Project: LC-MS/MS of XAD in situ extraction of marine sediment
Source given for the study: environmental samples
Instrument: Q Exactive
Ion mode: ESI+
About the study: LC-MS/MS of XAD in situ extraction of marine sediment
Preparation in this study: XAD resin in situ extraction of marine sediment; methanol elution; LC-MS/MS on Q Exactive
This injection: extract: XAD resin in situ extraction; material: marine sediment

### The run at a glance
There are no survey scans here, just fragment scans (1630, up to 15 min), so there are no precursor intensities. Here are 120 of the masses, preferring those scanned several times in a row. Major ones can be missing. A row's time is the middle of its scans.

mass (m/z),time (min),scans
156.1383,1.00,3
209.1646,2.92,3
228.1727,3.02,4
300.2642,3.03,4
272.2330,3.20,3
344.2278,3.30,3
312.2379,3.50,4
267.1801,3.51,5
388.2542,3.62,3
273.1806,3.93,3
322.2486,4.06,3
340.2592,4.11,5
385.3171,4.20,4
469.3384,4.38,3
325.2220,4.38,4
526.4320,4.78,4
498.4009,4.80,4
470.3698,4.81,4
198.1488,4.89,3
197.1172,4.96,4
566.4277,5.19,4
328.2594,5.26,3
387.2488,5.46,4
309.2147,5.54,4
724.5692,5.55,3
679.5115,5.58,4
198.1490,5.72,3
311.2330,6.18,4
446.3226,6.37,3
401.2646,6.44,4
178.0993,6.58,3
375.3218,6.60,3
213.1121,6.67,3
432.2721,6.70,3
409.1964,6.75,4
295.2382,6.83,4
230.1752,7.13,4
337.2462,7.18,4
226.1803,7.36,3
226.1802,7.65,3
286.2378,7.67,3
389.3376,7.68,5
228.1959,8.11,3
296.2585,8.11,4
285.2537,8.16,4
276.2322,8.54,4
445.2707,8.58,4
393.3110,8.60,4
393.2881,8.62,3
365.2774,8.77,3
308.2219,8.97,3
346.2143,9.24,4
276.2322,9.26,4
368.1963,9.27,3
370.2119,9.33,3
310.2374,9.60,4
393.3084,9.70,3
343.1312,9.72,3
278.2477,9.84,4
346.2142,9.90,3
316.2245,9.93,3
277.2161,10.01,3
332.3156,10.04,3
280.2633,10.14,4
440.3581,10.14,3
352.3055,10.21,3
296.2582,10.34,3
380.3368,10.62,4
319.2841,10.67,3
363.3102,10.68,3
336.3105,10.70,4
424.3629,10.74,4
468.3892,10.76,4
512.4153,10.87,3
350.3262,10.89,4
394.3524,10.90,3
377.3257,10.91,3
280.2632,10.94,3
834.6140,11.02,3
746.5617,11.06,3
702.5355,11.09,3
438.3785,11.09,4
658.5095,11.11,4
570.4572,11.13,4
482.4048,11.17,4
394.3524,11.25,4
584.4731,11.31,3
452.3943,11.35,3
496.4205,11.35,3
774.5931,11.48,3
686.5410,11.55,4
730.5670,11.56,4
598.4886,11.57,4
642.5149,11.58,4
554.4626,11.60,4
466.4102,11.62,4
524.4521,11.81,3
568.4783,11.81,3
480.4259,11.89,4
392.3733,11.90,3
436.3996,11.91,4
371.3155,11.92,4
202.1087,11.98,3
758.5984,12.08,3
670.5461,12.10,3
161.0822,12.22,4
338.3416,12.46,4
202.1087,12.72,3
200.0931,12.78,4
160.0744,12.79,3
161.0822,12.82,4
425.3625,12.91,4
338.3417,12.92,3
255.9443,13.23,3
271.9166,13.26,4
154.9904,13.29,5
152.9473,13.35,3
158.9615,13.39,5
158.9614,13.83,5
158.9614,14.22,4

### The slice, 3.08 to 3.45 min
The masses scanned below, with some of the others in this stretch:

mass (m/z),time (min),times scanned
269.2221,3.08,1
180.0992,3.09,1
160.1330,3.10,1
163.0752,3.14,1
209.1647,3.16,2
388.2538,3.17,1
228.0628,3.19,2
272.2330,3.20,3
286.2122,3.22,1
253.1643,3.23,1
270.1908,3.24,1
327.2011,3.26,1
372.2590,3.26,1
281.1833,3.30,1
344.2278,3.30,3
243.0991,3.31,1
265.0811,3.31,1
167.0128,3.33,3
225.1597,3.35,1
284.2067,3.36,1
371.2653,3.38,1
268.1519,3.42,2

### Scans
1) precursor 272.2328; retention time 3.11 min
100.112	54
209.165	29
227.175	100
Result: Precursor loses C2H7N to 227.175. Small ions: 100.112 C6H14N+. No formula scored well. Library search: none.

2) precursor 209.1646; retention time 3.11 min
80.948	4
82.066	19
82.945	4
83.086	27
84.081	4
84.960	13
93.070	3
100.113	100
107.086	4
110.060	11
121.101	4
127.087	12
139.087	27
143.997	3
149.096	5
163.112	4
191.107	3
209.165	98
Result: The ion is C12H21N2O+. Confidence 1.00.
Fragment ions:
- 82.066 = C5H8N+ loss of C7H13NO
- 83.086 = C6H11+ loss of C6H10N2O
- 100.113 = C6H14N+ loss of C6H7NO
- 107.086 = C8H11+ loss of C4H10N2O
- 110.060 = C6H8NO+ loss of C6H13N
- 127.087 = C6H11N2O+ loss of C6H10
- 139.087 = C7H11N2O+ loss of C5H10
- 149.096 = C10H13O+ loss of C2H8N2
- 209.165 = C12H21N2O+ (precursor)

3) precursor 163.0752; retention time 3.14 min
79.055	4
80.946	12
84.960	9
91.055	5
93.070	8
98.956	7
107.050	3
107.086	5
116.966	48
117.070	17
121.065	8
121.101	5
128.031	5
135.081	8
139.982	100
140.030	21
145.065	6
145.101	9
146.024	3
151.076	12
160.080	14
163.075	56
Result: Best ion formula, uncertain: C10H11O2+. Some main peaks are unassigned, so the spectrum may be mixed.

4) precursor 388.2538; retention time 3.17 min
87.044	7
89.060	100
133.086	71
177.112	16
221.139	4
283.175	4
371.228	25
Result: [M+NH4]+ of C16H34O9: Octaethylene glycol, OCCOCCOCCOCCOCCOCCOCCOCCO, or an isomer much like it. Confidence 0.93.
Ranked candidates for C16H34O9 [M+NH4]+:
- Octaethylene glycol, OCCOCCOCCOCCOCCOCCOCCOCCO, p=0.45
- something else, p=0.55
Fragment ions:
- 87.044 = C4H7O2+
- 89.060 = C4H9O2+
- 133.086 = C6H13O3+
- 177.112 = C8H17O4+
- 283.175 = C12H27O7+ loss of C4H11NO2
- 371.228 = C16H35O9+ loss of NH3

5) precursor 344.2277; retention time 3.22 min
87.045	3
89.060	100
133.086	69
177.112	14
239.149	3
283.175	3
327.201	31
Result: [M+NH4]+ of C14H30O8: heptaethylene glycol, OCCOCCOCCOCCOCCOCCOCCO. Confidence 0.96. Likely class: Organooxygen compounds.
Ranked candidates for C14H30O8 [M+NH4]+:
- heptaethylene glycol, OCCOCCOCCOCCOCCOCCOCCO, p=0.96
- something else, p=0.04
Fragment ions:
- 89.060 = C4H9O2+ (*CCOCCO)
- 133.086 = C6H13O3+ (*CCOCCOCCO)
- 177.112 = C8H17O4+ (*CCOCCOCCOCCO)
- 327.201 = C14H31O8+ loss of NH3

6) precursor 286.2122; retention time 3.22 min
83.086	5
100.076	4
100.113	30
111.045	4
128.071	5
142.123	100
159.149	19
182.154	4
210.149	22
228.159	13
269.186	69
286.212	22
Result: Likely formula C14H27N3O3 ([M+H]+, ion C14H28N3O3+). Confidence 0.85.
Ranked candidates for C14H27N3O3 [M+H]+:
- CC(=O)NCCCCCCNC(=O)CCCCC(N)=O (in silico), p=0.19
- something else, p=0.81
Fragment ions:
- 83.086 = C6H11+
- 100.113 = C6H14N+ loss of C8H14N2O3
- 128.071 = C6H10NO2+ loss of C8H18N2O
- 142.123 = C8H16NO+ loss of C6H12N2O2
- 159.149 = C8H19N2O+ loss of C6H9NO2
- 210.149 = C12H20NO2+ loss of C2H8N2O
- 228.159 = C12H22NO3+ loss of C2H6N2
- 269.186 = C14H25N2O3+ loss of NH3
- 286.212 = C14H28N3O3+ (precursor)

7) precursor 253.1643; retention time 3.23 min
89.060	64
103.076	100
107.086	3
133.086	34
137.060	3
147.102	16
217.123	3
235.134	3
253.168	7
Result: [M+H]+ of C11H24O6, probably 2,5,8,11,14-Pentaoxahexadecan-16-ol, COCCOCCOCCOCCOCCO. Confidence 0.82.
Ranked candidates for C11H24O6 [M+H]+:
- 2,5,8,11,14-Pentaoxahexadecan-16-ol, COCCOCCOCCOCCOCCO, p=0.82
- something else, p=0.18
Fragment ions:
- 89.060 = C4H9O2+ loss of C7H16O4
- 103.076 = C5H11O2+ (*CCOCCOC)
- 133.086 = C6H13O3+ loss of C5H12O3
- 147.102 = C7H15O3+ (*CCOCCOCCOC)
- 253.168 = C11H25O6+ (precursor)

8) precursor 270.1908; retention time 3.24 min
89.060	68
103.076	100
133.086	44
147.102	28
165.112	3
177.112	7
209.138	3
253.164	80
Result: Comes out with scan 7, and together they fit one molecule, C11H24O6, as [M+H]+ there and [M+NH4]+ here. [M+NH4]+ of C11H24O6: 2,5,8,11,14-Pentaoxahexadecan-16-ol, COCCOCCOCCOCCOCCO. Confidence 0.95. Likely class: Organooxygen compounds.
Ranked candidates for C11H24O6 [M+NH4]+:
- 2,5,8,11,14-Pentaoxahexadecan-16-ol, COCCOCCOCCOCCOCCO, p=0.95
- something else, p=0.05
Fragment ions:
- 89.060 = C4H9O2+
- 103.076 = C5H11O2+ (*CCOCCOC)
- 133.086 = C6H13O3+
- 147.102 = C7H15O3+ (*CCOCCOCCOC)
- 177.112 = C8H17O4+
- 253.164 = C11H25O6+ loss of NH3

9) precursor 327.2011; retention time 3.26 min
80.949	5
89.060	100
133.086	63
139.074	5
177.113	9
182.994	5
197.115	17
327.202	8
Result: Appears at about the same time as scan 5, and together they fit one molecule, C14H30O8, as [M+NH4]+ there and [M+H]+ here. [M+H]+ of C14H30O8: heptaethylene glycol, OCCOCCOCCOCCOCCOCCOCCO. Confidence 0.96. Likely class: Organooxygen compounds.
Ranked candidates for C14H30O8 [M+H]+:
- heptaethylene glycol, OCCOCCOCCOCCOCCOCCOCCO, p=0.96
- something else, p=0.04
Fragment ions:
- 89.060 = C4H9O2+ (*CCOCCO)
- 133.086 = C6H13O3+ (*CCOCCOCCO)
- 177.113 = C8H17O4+ (*CCOCCOCCOCCO)
- 327.202 = C14H31O8+ (precursor)

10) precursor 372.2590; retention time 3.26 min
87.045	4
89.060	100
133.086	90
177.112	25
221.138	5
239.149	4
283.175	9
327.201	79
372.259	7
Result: Likely formula C16H34O8 ([M+NH4]+, ion C16H38NO8+). Confidence 0.95.
Ranked candidates for C16H34O8 [M+NH4]+:
- CCOCCOCCOCCOCCOCCOCCOCCO, p=0.20
- something else, p=0.80
Fragment ions:
- 87.045 = C4H7O2+
- 89.060 = C4H9O2+
- 133.086 = C6H13O3+
- 177.112 = C8H17O4+
- 239.149 = C10H23O6+ loss of C6H15NO2
- 327.201 = C14H31O8+ loss of C2H7N
- 372.259 = C16H38NO8+ (precursor)

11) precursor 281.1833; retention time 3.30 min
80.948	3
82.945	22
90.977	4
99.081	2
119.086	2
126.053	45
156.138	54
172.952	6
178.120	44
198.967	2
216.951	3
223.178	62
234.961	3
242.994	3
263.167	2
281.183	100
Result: Likely formula C13H26N2O3 ([M+Na]+, ion C13H26N2NaO3+). Confidence 0.77. Likely class: Carboxylic acids and derivatives.
Ranked candidates for C13H26N2O3 [M+Na]+:
- 2-[3-(hexanoylamino)propyl-dimethylazaniumyl]acetate, CCCCCC(=O)NCCC[N+](C)(C)CC(=O)[O-], p=0.45
- something else, p=0.55
Fragment ions:
- 126.053 = C4H9NNaO2+ loss of C9H17NO
- 156.138 = C9H18NO+ loss of C4H8NNaO2
- 178.120 = C9H17NNaO+ loss of C4H9NO2
- 223.178 = C11H24N2NaO+ loss of C2H2O2
- 281.183 = C13H26N2NaO3+ (precursor)

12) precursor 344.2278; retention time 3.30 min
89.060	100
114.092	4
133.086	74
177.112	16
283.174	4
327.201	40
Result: [M+NH4]+ of C14H30O8: heptaethylene glycol, OCCOCCOCCOCCOCCOCCOCCO. Confidence 0.96.
Ranked candidates for C14H30O8 [M+NH4]+:
- heptaethylene glycol, OCCOCCOCCOCCOCCOCCOCCO, p=0.96
- something else, p=0.04
Fragment ions:
- 89.060 = C4H9O2+ (*CCOCCO)
- 133.086 = C6H13O3+ (*CCOCCOCCO)
- 177.112 = C8H17O4+ (*CCOCCOCCOCCO)
- 327.201 = C14H31O8+ loss of NH3

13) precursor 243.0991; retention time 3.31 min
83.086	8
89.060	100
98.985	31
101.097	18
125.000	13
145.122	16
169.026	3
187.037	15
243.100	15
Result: [M+H]+ of C8H19O6P; best candidate, uncertain: 2-(2-butoxyethoxy)ethyl dihydrogen phosphate, CCCCOCCOCCOP(=O)(O)O. Confidence 0.66. Likely class: Organic phosphoric acids and derivatives.
Ranked candidates for C8H19O6P [M+H]+:
- 2-(2-butoxyethoxy)ethyl dihydrogen phosphate, CCCCOCCOCCOP(=O)(O)O, p=0.66
- something else, p=0.34
Fragment ions:
- 83.086 = C6H11+
- 89.060 = C4H9O2+ loss of C4H11O4P
- 98.985 = H4O4P+ loss of C8H16O2
- 101.097 = C6H13O+ loss of C2H7O5P
- 125.000 = C2H6O4P+ loss of C6H14O2
- 145.122 = C8H17O2+ loss of H3PO4
- 187.037 = C4H12O6P+ loss of C4H8
- 243.100 = C8H20O6P+ (precursor)

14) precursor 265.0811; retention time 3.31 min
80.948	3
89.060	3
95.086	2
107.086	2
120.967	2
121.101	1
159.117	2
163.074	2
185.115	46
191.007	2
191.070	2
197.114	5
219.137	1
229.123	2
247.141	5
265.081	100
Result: Comes out with scan 13, and together they fit one molecule, C8H19O6P, as [M+H]+ there and [M+Na]+ here. That would make the ion C8H19NaO6P+.
Ranked candidates for C8H19O6P [M+Na]+:
- 2-(2-butoxyethoxy)ethyl dihydrogen phosphate, CCCCOCCOCCOP(=O)(O)O, p=0.37
- something else, p=0.63
Fragment ions:
- 89.060 = C4H9O2+ loss of C4H10NaO4P
- 185.115 = C8H18NaO3+ loss of HPO3
- 265.081 = C8H19NaO6P+ (precursor)

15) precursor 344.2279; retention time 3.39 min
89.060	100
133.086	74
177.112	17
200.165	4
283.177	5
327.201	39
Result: [M+NH4]+ of C14H30O8: heptaethylene glycol, OCCOCCOCCOCCOCCOCCOCCO. Confidence 0.96.
Ranked candidates for C14H30O8 [M+NH4]+:
- heptaethylene glycol, OCCOCCOCCOCCOCCOCCOCCO, p=0.96
- something else, p=0.04
Fragment ions:
- 89.060 = C4H9O2+ (*CCOCCO)
- 133.086 = C6H13O3+ (*CCOCCOCCO)
- 177.112 = C8H17O4+ (*CCOCCOCCOCCO)
- 283.177 = C12H27O7+ (*OCCOCCOCCOCCOCCOCCO)
- 327.201 = C14H31O8+ loss of NH3

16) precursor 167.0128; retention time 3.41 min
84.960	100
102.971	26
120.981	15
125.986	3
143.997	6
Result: Reads as inorganic or metal-containing ion. Confidence 0.80.

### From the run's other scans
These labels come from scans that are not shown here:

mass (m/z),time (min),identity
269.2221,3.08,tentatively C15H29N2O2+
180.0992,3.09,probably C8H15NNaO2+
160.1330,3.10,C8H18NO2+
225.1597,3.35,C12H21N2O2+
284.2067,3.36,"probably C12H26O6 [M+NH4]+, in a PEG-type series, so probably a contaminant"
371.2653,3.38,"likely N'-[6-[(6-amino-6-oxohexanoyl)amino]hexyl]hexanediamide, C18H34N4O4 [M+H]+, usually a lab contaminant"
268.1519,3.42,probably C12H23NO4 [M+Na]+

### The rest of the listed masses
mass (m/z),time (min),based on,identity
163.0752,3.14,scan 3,tentatively C10H11O2+ (the spectrum may be mixed)
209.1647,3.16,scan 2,C12H21N2O+
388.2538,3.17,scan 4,"Octaethylene glycol or an isomer, C16H34O9 [M+NH4]+, usually a lab contaminant"
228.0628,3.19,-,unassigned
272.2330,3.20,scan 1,unassigned
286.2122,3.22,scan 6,probably C14H27N3O3 [M+H]+
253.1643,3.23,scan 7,"likely 2,5,8,11,14-Pentaoxahexadecan-16-ol, C11H24O6 [M+H]+, usually a lab contaminant"
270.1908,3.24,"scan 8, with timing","probably [M+NH4]+ of the molecule that gives 253.1643 (likely 2,5,8,11,14-Pentaoxahexadecan-16-ol), usually a lab contaminant"
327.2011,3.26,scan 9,"heptaethylene glycol, C14H30O8 [M+H]+, usually a lab contaminant"
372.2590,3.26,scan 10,"probably C16H34O8 [M+NH4]+, in a PEG-type series, so probably a contaminant"
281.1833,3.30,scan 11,probably C13H26N2O3 [M+Na]+
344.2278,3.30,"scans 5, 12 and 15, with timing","probably [M+NH4]+ of the molecule that gives 327.2011 (heptaethylene glycol), usually a lab contaminant"
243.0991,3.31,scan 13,"tentatively 2-(2-butoxyethoxy)ethyl dihydrogen phosphate, C8H19O6P [M+H]+, usually a lab contaminant"
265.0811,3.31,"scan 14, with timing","probably [M+Na]+ of the molecule that gives 243.0991 (tentatively 2-(2-butoxyethoxy)ethyl dihydrogen phosphate), usually a lab contaminant"
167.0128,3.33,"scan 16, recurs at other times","probably an inorganic or metal-containing ion (perhaps background, or a peak's tail)"

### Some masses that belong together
- At 3.23 min, 2 masses probably come from one molecule, likely 2,5,8,11,14-Pentaoxahexadecan-16-ol (C11H24O6), usually a lab contaminant: 253.1643 [M+H]+ and 270.1908 [M+NH4]+.
- At 3.26 min, 2 masses probably come from one molecule, heptaethylene glycol (C14H30O8), usually a lab contaminant: 327.2011 [M+H]+ and 344.2278 [M+NH4]+.
- At 3.31 min, 2 masses probably come from one molecule, tentatively 2-(2-butoxyethoxy)ethyl dihydrogen phosphate (C8H19O6P), usually a lab contaminant: 243.0991 [M+H]+ and 265.0811 [M+Na]+.